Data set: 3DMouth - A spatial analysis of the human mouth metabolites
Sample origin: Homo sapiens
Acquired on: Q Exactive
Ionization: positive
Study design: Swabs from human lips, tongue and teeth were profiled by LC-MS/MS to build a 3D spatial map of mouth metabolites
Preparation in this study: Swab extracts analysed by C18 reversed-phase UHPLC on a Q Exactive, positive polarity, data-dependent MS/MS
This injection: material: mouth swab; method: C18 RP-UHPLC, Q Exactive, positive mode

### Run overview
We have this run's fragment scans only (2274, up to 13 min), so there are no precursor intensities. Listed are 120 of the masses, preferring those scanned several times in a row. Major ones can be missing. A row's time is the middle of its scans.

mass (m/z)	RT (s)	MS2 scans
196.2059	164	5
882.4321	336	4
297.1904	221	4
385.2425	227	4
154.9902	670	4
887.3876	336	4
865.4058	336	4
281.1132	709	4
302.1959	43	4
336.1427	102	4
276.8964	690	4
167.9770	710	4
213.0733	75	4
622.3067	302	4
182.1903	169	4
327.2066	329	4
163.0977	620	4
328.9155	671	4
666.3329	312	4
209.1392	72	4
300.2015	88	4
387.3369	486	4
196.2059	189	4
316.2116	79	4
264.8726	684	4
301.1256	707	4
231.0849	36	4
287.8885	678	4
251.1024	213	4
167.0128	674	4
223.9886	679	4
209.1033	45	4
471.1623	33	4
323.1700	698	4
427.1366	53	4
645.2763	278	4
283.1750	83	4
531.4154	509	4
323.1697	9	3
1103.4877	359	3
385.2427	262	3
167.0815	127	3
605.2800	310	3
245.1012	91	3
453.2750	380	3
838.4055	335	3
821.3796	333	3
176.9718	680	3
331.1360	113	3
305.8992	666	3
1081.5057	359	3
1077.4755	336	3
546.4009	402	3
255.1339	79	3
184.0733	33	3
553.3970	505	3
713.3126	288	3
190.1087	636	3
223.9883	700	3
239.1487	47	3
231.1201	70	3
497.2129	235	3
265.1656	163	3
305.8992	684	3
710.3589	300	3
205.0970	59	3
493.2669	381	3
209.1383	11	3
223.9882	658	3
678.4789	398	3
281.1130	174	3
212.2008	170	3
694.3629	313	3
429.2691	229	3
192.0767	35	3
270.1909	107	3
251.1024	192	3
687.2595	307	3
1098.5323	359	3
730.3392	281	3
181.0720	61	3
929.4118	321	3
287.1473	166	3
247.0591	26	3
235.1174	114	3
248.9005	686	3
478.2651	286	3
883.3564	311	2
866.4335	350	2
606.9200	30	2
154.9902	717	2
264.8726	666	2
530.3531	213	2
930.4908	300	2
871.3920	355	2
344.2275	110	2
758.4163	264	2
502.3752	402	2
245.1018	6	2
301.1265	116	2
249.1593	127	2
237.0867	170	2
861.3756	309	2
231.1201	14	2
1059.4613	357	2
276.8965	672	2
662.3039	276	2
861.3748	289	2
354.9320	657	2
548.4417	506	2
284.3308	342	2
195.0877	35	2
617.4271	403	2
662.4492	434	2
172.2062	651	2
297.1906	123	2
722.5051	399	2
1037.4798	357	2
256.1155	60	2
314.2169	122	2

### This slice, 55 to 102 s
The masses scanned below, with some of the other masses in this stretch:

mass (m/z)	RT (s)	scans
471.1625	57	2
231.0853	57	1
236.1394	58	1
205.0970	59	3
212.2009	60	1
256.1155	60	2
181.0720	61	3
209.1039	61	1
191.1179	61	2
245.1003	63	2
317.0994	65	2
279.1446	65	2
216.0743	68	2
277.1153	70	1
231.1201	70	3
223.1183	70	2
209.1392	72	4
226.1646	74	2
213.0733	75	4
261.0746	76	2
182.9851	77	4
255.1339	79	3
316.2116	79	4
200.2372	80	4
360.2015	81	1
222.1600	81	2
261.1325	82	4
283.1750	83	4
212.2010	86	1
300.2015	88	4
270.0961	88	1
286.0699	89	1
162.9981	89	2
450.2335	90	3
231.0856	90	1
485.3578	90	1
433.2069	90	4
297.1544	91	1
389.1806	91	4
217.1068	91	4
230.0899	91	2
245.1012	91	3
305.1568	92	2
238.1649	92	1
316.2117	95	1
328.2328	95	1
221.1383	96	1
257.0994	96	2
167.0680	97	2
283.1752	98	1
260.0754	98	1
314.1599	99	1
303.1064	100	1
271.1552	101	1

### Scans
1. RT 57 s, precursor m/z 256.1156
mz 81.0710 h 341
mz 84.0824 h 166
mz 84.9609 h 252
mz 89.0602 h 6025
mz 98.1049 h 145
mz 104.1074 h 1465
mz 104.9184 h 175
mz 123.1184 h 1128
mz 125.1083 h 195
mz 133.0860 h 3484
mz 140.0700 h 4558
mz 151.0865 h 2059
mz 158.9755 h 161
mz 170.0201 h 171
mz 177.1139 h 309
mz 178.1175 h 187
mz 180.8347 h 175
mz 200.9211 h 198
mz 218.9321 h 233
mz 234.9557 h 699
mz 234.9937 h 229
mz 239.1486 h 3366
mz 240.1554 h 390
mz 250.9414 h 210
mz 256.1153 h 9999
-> Ion C10H19NNaO5+, likely [M+Na]+ of C10H19NO5; structure open. A better scan would help confirm this.
Peak formulas, by exact mass: 81.0710 = C6H9+ loss of C4H10NNaO5; 89.0602 = C4H9O2+ loss of C6H10NNaO3; 104.1074 = C5H14NO+ loss of C5H5NaO4; 140.0700 = C7H10NO2+; 256.1153 = C10H19NNaO5+ precursor

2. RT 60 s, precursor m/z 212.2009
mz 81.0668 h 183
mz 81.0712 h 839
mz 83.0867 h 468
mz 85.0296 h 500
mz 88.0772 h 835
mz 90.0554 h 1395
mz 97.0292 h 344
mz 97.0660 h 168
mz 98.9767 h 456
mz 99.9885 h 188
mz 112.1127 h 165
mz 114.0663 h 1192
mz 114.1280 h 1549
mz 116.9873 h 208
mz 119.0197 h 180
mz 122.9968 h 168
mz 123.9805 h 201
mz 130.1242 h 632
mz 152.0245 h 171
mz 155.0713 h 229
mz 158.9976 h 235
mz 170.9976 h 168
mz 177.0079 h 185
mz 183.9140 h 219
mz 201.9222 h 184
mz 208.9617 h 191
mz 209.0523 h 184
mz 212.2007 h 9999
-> The ion is C13H26NO+. A better scan would help confirm this.

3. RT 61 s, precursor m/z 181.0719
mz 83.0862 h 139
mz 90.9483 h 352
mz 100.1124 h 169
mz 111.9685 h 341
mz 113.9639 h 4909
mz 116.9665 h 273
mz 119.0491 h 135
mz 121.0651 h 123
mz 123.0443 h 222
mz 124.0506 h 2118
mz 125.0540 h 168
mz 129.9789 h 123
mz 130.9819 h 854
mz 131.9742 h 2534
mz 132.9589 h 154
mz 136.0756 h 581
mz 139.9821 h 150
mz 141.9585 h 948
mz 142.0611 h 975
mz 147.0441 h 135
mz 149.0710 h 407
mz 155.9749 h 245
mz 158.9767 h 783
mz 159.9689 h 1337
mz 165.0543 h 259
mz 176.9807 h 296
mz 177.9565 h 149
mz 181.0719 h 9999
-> The ion is C7H9N4O2+.

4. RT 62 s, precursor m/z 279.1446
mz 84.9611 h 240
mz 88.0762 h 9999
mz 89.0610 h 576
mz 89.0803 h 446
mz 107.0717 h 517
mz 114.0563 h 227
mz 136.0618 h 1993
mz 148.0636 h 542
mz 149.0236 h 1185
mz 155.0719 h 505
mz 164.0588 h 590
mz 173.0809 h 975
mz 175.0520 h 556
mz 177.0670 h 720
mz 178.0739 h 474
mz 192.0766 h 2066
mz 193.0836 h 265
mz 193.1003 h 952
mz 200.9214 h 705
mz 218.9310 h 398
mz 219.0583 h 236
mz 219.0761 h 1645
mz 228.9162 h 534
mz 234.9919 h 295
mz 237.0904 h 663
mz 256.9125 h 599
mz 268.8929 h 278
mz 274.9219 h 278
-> Ion C13H19N4O3+, likely [M+H]+ of C13H18N4O3; structure open.
Peak formulas, by exact mass: 88.0762 = C4H10NO+ loss of C9H9N3O2; 149.0236 = C8H5O3+ loss of C5H14N4; 177.0670 = C9H9N2O2+ loss of C4H10N2O; 192.0766 = C9H10N3O2+ loss of C4H9NO; 219.0761 = C11H11N2O3+ loss of C2H8N2

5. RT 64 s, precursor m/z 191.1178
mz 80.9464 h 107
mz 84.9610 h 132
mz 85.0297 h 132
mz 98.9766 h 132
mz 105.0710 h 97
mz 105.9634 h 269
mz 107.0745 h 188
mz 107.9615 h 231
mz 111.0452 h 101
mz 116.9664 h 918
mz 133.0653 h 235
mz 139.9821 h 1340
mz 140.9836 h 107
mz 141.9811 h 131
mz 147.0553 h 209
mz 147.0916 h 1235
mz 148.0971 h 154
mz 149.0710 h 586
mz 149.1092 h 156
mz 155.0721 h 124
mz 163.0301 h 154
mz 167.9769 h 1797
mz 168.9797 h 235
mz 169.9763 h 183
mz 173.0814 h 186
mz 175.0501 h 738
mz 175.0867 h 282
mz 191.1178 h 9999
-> Ion formula probably C11H15N2O+. A better scan would help confirm this.

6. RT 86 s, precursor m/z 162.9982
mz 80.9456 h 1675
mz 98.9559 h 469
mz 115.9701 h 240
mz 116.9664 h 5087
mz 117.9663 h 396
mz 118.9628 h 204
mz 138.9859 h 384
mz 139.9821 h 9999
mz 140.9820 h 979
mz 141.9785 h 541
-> Likely inorganic or metal-containing ion.

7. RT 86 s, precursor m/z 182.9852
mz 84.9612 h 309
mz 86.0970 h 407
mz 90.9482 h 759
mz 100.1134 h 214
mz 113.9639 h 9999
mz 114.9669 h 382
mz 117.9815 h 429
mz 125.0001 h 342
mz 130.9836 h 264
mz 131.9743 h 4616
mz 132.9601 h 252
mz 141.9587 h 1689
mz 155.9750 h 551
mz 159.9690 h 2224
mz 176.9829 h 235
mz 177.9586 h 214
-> Likely inorganic or metal-containing ion.

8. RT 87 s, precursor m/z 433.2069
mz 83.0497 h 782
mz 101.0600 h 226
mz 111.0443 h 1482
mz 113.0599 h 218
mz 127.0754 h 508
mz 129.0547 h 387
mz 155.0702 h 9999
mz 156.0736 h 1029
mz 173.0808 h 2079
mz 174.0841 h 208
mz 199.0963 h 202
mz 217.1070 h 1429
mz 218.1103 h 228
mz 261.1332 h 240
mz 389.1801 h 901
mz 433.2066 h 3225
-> Tentatively 1,4,7,14,17,20-hexaoxacyclohexacosane-8,13,21,26-tetrone, O=C1CCCCC(=O)OCCOCCOC(=O)CCCCC(=O)OCCOCCO1 (C20H32O10, [M+H]+).
Peak formulas, by exact mass: 83.0497 = C5H7O+; 111.0443 = C6H7O2+; 127.0754 = C7H11O2+; 217.1070 = C10H17O5+; 389.1801 = C18H29O9+ loss of C2H4O; 433.2066 = C20H33O10+ precursor
Structure candidates for C20H32O10 [M+H]+, most likely first: 1,4,7,14,17,20-hexaoxacyclohexacosane-8,13,21,26-tetrone, O=C1CCCCC(=O)OCCOCCOC(=O)CCCCC(=O)OCCOCCO1: 0.67; none of these: 0.33

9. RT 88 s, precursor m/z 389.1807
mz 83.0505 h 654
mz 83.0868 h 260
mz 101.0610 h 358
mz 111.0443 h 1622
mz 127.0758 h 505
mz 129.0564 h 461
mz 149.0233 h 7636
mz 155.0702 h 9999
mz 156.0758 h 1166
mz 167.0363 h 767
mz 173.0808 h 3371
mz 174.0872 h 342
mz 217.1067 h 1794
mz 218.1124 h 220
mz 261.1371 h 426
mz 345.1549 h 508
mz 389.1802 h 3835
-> Tentatively 1,4,7,14,17-pentaoxacyclotricosane-8,13,18,23-tetrone, O=C1CCCCC(=O)OCCOC(=O)CCCCC(=O)OCCOCCO1 (C18H28O9, [M+H]+).
Peak formulas, by exact mass: 111.0443 = C6H7O2+; 127.0758 = C7H11O2+; 149.0233 = C8H5O3+; 217.1067 = C10H17O5+ loss of C8H12O4; 345.1549 = C16H25O8+ loss of C2H4O; 389.1802 = C18H29O9+ precursor
Structure candidates for C18H28O9 [M+H]+, most likely first: 1,4,7,14,17-pentaoxacyclotricosane-8,13,18,23-tetrone, O=C1CCCCC(=O)OCCOC(=O)CCCCC(=O)OCCOCCO1: 0.65; none of these: 0.35

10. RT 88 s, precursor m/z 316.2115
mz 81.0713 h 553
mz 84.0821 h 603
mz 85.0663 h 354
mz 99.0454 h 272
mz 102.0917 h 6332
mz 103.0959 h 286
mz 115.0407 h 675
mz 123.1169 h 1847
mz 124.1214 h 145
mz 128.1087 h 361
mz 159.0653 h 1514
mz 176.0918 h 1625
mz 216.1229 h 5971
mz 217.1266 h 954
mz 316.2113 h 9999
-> Tentatively COC(=O)CCC(=O)OCCN1C(C)(C)CC(O)CC1(C)C (C16H29NO5, [M+H]+). Likely class: Fatty Acyls.
Peak formulas, by exact mass: 102.0917 = C5H12NO+; 123.1169 = C9H15+ loss of C7H15NO5; 159.0653 = C7H11O4+ loss of C9H19NO; 176.0918 = C7H14NO4+ loss of C9H16O; 216.1229 = C10H18NO4+ loss of C6H12O; 316.2113 = C16H30NO5+ precursor
Structure candidates for C16H29NO5 [M+H]+, most likely first: COC(=O)CCC(=O)OCCN1C(C)(C)CC(O)CC1(C)C: 0.62; C=C(CC(=O)OC)OOCCN1C(C)(C)CC(O)CC1(C)C: 0.07; COC(=O)CCC(=O)OCCN1C(C)(C)CCC(O)C1(C)C: 0.05; none of these: 0.26

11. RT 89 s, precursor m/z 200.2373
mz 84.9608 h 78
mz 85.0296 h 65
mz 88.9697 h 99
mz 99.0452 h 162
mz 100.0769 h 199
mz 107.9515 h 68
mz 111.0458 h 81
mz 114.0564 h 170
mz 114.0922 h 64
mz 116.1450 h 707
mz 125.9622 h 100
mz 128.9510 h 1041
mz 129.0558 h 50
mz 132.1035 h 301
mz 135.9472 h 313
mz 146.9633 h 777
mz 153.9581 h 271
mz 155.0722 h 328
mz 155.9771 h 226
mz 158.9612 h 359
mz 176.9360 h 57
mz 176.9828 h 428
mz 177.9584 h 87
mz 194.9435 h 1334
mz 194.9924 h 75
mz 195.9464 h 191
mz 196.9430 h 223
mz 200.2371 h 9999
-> Likely inorganic or metal-containing ion.

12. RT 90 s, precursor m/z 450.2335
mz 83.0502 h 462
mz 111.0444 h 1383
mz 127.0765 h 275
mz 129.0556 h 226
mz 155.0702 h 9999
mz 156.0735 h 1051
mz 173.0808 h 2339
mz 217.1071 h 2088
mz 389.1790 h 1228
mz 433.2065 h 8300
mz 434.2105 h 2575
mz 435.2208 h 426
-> Likely 1,4,7,14,17,20-hexaoxacyclohexacosane-8,13,21,26-tetrone, O=C1CCCCC(=O)OCCOCCOC(=O)CCCCC(=O)OCCOCCO1 (C20H32O10, [M+NH4]+). Likely class: Carboxylic acids and derivatives.
Peak formulas, by exact mass: 83.0502 = C5H7O+; 111.0444 = C6H7O2+; 217.1071 = C10H17O5+; 433.2065 = C20H33O10+ loss of NH3
Structure candidates for C20H32O10 [M+NH4]+, most likely first: 1,4,7,14,17,20-hexaoxacyclohexacosane-8,13,21,26-tetrone, O=C1CCCCC(=O)OCCOCCOC(=O)CCCCC(=O)OCCOCCO1: 0.74; none of these: 0.26

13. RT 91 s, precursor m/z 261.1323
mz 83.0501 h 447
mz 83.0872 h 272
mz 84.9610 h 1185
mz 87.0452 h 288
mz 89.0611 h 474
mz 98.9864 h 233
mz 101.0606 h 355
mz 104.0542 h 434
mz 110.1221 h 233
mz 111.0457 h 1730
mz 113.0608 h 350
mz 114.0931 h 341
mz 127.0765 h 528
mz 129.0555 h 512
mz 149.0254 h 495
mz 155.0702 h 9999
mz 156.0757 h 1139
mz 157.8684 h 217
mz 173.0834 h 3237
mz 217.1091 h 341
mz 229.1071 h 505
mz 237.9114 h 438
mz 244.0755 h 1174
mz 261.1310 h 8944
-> Probably not a sample metabolite as such: magnesium adduct ion, MgC12H19N3O2+.

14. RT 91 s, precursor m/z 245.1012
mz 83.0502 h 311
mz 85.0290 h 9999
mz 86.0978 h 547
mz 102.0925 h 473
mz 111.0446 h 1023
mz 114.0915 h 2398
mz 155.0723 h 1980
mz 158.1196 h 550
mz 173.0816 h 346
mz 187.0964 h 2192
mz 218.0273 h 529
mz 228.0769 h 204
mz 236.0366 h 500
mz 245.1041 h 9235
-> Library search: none. No confident formula. Small ions: 111.0446 C6H7O2+, 85.0290 C4H5O2+.

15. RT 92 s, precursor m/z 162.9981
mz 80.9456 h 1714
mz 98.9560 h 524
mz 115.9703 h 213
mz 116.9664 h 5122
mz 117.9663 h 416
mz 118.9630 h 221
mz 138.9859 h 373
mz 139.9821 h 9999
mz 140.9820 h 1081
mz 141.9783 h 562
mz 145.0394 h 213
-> Likely inorganic or metal-containing ion.

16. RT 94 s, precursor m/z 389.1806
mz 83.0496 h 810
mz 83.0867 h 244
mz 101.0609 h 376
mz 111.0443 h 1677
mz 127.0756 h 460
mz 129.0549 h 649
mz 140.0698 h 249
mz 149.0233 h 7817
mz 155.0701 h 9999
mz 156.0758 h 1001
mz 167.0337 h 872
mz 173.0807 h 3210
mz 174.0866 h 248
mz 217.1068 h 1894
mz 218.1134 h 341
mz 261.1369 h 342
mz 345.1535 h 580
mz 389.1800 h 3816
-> Tentatively 1,4,7,14,17-pentaoxacyclotricosane-8,13,18,23-tetrone, O=C1CCCCC(=O)OCCOC(=O)CCCCC(=O)OCCOCCO1 (C18H28O9, [M+H]+).
Peak formulas, by exact mass: 83.0496 = C5H7O+; 111.0443 = C6H7O2+; 127.0756 = C7H11O2+; 129.0549 = C6H9O3+; 149.0233 = C8H5O3+; 167.0337 = C8H7O4+; 217.1068 = C10H17O5+ loss of C8H12O4; 345.1535 = C16H25O8+ loss of C2H4O; 389.1800 = C18H29O9+ precursor
Structure candidates for C18H28O9 [M+H]+, most likely first: 1,4,7,14,17-pentaoxacyclotricosane-8,13,18,23-tetrone, O=C1CCCCC(=O)OCCOC(=O)CCCCC(=O)OCCOCCO1: 0.65; none of these: 0.35

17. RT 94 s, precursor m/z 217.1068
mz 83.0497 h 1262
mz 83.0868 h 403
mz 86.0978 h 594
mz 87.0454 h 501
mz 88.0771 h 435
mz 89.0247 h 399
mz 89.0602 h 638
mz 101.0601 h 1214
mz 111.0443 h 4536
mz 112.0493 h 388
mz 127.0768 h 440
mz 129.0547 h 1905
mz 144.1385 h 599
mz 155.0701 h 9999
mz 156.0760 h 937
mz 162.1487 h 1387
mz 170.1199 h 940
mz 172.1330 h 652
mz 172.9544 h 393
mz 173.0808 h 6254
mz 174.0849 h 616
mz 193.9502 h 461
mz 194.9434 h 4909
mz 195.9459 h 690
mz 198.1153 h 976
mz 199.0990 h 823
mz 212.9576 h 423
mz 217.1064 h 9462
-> Likely Lactone G (AA-DEG), O=C1CCCCC(=O)OCCOCCO1 (C10H16O5, [M+H]+). A better scan would help confirm this.
Peak formulas, by exact mass: 83.0497 = C5H7O+ loss of C5H10O4; 89.0602 = C4H9O2+ loss of C6H8O3; 101.0601 = C5H9O2+ loss of C5H8O3; 111.0443 = C6H7O2+ loss of C4H10O3; 129.0547 = C6H9O3+ loss of C4H8O2; 217.1064 = C10H17O5+ precursor
Structure candidates for C10H16O5 [M+H]+, most likely first: Lactone G (AA-DEG), O=C1CCCCC(=O)OCCOCCO1: 0.70; none of these: 0.30

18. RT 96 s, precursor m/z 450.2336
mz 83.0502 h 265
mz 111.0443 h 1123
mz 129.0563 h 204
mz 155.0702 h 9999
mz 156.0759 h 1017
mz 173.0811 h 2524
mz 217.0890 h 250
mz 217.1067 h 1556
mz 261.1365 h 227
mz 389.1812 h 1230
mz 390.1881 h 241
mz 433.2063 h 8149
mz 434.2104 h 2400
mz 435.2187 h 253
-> Likely 1,4,7,14,17,20-hexaoxacyclohexacosane-8,13,21,26-tetrone, O=C1CCCCC(=O)OCCOCCOC(=O)CCCCC(=O)OCCOCCO1 (C20H32O10, [M+NH4]+). Likely class: Carboxylic acids and derivatives.
Peak formulas, by exact mass: 111.0443 = C6H7O2+; 217.1067 = C10H17O5+; 389.1812 = C18H29O9+ loss of C2H7NO; 433.2063 = C20H33O10+ loss of NH3
Structure candidates for C20H32O10 [M+NH4]+, most likely first: 1,4,7,14,17,20-hexaoxacyclohexacosane-8,13,21,26-tetrone, O=C1CCCCC(=O)OCCOCCOC(=O)CCCCC(=O)OCCOCCO1: 0.74; none of these: 0.26

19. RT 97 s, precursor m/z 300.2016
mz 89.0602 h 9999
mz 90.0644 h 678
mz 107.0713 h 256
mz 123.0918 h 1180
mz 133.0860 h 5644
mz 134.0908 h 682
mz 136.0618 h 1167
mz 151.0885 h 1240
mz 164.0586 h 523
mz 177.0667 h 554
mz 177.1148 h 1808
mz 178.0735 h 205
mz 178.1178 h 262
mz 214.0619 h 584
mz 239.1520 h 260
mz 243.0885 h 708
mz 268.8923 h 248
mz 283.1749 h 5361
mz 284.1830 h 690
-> Likely Hexaethylene glycol, OCCOCCOCCOCCOCCOCCO (C12H26O7, [M+NH4]+). A better scan would help confirm this.
Peak formulas, by exact mass: 89.0602 = C4H9O2+; 283.1749 = C12H27O7+ loss of NH3
Structure candidates for C12H26O7 [M+NH4]+, most likely first: Hexaethylene glycol, OCCOCCOCCOCCOCCOCCO: 0.74; none of these: 0.26

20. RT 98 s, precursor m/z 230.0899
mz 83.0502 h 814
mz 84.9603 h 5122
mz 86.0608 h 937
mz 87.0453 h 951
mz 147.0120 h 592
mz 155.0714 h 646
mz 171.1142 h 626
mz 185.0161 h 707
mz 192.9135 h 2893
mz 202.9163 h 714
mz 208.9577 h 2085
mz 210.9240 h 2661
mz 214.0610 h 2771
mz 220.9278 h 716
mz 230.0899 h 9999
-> The ion is C10H13N3NaO2+. This ion alone may not settle the call. Much of the strong signal is not assigned to this ion.

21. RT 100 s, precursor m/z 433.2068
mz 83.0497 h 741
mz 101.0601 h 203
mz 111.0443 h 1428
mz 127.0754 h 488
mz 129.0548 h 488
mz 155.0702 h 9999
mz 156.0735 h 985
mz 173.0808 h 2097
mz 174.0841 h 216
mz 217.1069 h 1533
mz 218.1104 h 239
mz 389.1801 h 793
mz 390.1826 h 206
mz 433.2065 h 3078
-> Tentatively 1,4,7,14,17,20-hexaoxacyclohexacosane-8,13,21,26-tetrone, O=C1CCCCC(=O)OCCOCCOC(=O)CCCCC(=O)OCCOCCO1 (C20H32O10, [M+H]+). Likely class: Carboxylic acids and derivatives.
Peak formulas, by exact mass: 83.0497 = C5H7O+; 111.0443 = C6H7O2+; 127.0754 = C7H11O2+; 129.0548 = C6H9O3+; 217.1069 = C10H17O5+; 389.1801 = C18H29O9+ loss of C2H4O; 433.2065 = C20H33O10+ precursor
Structure candidates for C20H32O10 [M+H]+, most likely first: 1,4,7,14,17,20-hexaoxacyclohexacosane-8,13,21,26-tetrone, O=C1CCCCC(=O)OCCOCCOC(=O)CCCCC(=O)OCCOCCO1: 0.67; none of these: 0.33

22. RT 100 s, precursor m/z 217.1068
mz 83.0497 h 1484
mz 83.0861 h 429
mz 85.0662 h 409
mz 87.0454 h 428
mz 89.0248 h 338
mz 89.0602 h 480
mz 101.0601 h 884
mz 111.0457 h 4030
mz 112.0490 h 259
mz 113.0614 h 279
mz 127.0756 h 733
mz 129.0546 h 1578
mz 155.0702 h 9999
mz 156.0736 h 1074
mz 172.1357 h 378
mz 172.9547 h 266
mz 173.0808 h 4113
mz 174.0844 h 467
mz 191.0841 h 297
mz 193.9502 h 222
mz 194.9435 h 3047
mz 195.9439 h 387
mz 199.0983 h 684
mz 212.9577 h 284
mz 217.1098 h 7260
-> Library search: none. No confident formula. Small ions: 101.0601 C5H9O2+, 83.0497 C5H7O+.

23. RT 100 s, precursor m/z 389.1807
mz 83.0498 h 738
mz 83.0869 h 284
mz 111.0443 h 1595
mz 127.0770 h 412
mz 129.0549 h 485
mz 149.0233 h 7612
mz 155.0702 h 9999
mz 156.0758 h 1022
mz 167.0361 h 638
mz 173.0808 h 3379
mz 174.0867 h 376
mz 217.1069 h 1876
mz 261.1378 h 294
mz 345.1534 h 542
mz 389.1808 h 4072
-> Tentatively 1,4,7,14,17-pentaoxacyclotricosane-8,13,18,23-tetrone, O=C1CCCCC(=O)OCCOC(=O)CCCCC(=O)OCCOCCO1 (C18H28O9, [M+H]+).
Peak formulas, by exact mass: 83.0498 = C5H7O+; 111.0443 = C6H7O2+; 129.0549 = C6H9O3+; 149.0233 = C8H5O3+; 217.1069 = C10H17O5+ loss of C8H12O4; 345.1534 = C16H25O8+ loss of C2H4O; 389.1808 = C18H29O9+ precursor
Structure candidates for C18H28O9 [M+H]+, most likely first: 1,4,7,14,17-pentaoxacyclotricosane-8,13,18,23-tetrone, O=C1CCCCC(=O)OCCOC(=O)CCCCC(=O)OCCOCCO1: 0.65; none of these: 0.35

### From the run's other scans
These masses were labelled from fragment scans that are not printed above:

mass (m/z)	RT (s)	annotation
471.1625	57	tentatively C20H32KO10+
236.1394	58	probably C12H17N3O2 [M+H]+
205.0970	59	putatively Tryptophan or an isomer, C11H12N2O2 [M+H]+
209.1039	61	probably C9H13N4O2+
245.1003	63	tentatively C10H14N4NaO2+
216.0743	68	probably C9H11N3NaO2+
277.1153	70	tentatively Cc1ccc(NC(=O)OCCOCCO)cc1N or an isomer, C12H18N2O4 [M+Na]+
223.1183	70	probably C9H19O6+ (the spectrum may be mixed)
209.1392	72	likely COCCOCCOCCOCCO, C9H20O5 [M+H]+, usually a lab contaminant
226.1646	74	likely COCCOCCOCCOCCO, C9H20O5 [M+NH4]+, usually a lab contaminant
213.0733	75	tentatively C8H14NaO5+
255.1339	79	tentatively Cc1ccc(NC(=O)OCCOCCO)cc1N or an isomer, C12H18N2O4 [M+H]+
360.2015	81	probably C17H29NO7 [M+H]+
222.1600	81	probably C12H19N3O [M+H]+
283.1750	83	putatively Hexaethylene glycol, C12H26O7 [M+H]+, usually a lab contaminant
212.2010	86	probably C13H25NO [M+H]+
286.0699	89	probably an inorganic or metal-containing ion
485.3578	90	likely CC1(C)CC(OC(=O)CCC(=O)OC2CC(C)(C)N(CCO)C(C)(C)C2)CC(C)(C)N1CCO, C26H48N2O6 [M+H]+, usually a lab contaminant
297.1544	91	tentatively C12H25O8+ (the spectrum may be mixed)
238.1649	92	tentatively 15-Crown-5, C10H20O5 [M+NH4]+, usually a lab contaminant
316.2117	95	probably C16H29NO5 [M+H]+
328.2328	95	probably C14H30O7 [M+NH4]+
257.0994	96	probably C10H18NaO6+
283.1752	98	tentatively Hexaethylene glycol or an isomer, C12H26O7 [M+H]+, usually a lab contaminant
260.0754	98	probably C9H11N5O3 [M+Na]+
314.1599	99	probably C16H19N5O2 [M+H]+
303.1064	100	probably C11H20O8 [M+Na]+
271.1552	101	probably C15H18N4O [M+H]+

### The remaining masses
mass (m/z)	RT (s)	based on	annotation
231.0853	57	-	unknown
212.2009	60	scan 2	probably C13H26NO+
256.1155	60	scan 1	probably C10H19NO5 [M+Na]+
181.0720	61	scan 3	probably C7H9N4O2+
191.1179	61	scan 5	tentatively C11H15N2O+
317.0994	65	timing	probably [M+K]+ of the molecule that gives 279.1446 (C13H18N4O3)
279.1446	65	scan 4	probably C13H18N4O3 [M+H]+
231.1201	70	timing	probably [M+Na]+ of the molecule that gives 226.1646 (likely COCCOCCOCCOCCO), usually a lab contaminant
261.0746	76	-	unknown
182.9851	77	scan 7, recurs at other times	probably an inorganic or metal-containing ion (perhaps background, or a peak's tail)
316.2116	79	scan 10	tentatively COC(=O)CCC(=O)OCCN1C(C)(C)CC(O)CC1(C)C, C16H29NO5 [M+H]+, usually a lab contaminant
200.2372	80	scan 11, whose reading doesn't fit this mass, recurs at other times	unknown (perhaps background, or a peak's tail)
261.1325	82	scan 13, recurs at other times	probably a magnesium adduct ion (perhaps background, or a peak's tail)
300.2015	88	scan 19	likely Hexaethylene glycol, C12H26O7 [M+NH4]+, usually a lab contaminant
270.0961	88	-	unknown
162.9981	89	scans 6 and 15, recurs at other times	probably an inorganic or metal-containing ion (perhaps background, or a peak's tail)
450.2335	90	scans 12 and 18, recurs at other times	likely 1,4,7,14,17,20-hexaoxacyclohexacosane-8,13,21,26-tetrone, C20H32O10 [M+NH4]+, usually a lab contaminant (perhaps background, or a peak's tail)
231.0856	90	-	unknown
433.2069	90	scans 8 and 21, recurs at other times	tentatively 1,4,7,14,17,20-hexaoxacyclohexacosane-8,13,21,26-tetrone, C20H32O10 [M+H]+, usually a lab contaminant (perhaps background, or a peak's tail)
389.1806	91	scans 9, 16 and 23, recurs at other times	tentatively 1,4,7,14,17-pentaoxacyclotricosane-8,13,18,23-tetrone, C18H28O9 [M+H]+, usually a lab contaminant (perhaps background, or a peak's tail)
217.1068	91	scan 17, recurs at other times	likely Lactone G (AA-DEG), C10H16O5 [M+H]+, usually a lab contaminant (perhaps background, or a peak's tail)
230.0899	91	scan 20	probably C10H13N3NaO2+ (the spectrum may be mixed)
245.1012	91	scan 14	unknown
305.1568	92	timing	probably [M+Na]+ of the molecule that gives 300.2015 (likely Hexaethylene glycol), usually a lab contaminant
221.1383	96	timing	probably [M+H]+ of the molecule that gives 238.1649 (tentatively 15-Crown-5), usually a lab contaminant
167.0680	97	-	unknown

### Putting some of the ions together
- At 65 s, 2 masses probably come from one molecule, C13H18N4O3: 279.1446 [M+H]+ and 317.0994 [M+K]+.
- At 74 s, 2 masses probably come from one molecule, likely COCCOCCOCCOCCO (C9H20O5), usually a lab contaminant: 226.1646 [M+NH4]+ and 231.1201 [M+Na]+.
- At 88 s, 2 masses probably come from one molecule, likely Hexaethylene glycol (C12H26O7), usually a lab contaminant: 300.2015 [M+NH4]+ and 305.1568 [M+Na]+.
- At 92 s, 2 masses probably come from one molecule, tentatively 15-Crown-5 (C10H20O5), usually a lab contaminant: 238.1649 [M+NH4]+ and 221.1383 [M+H]+.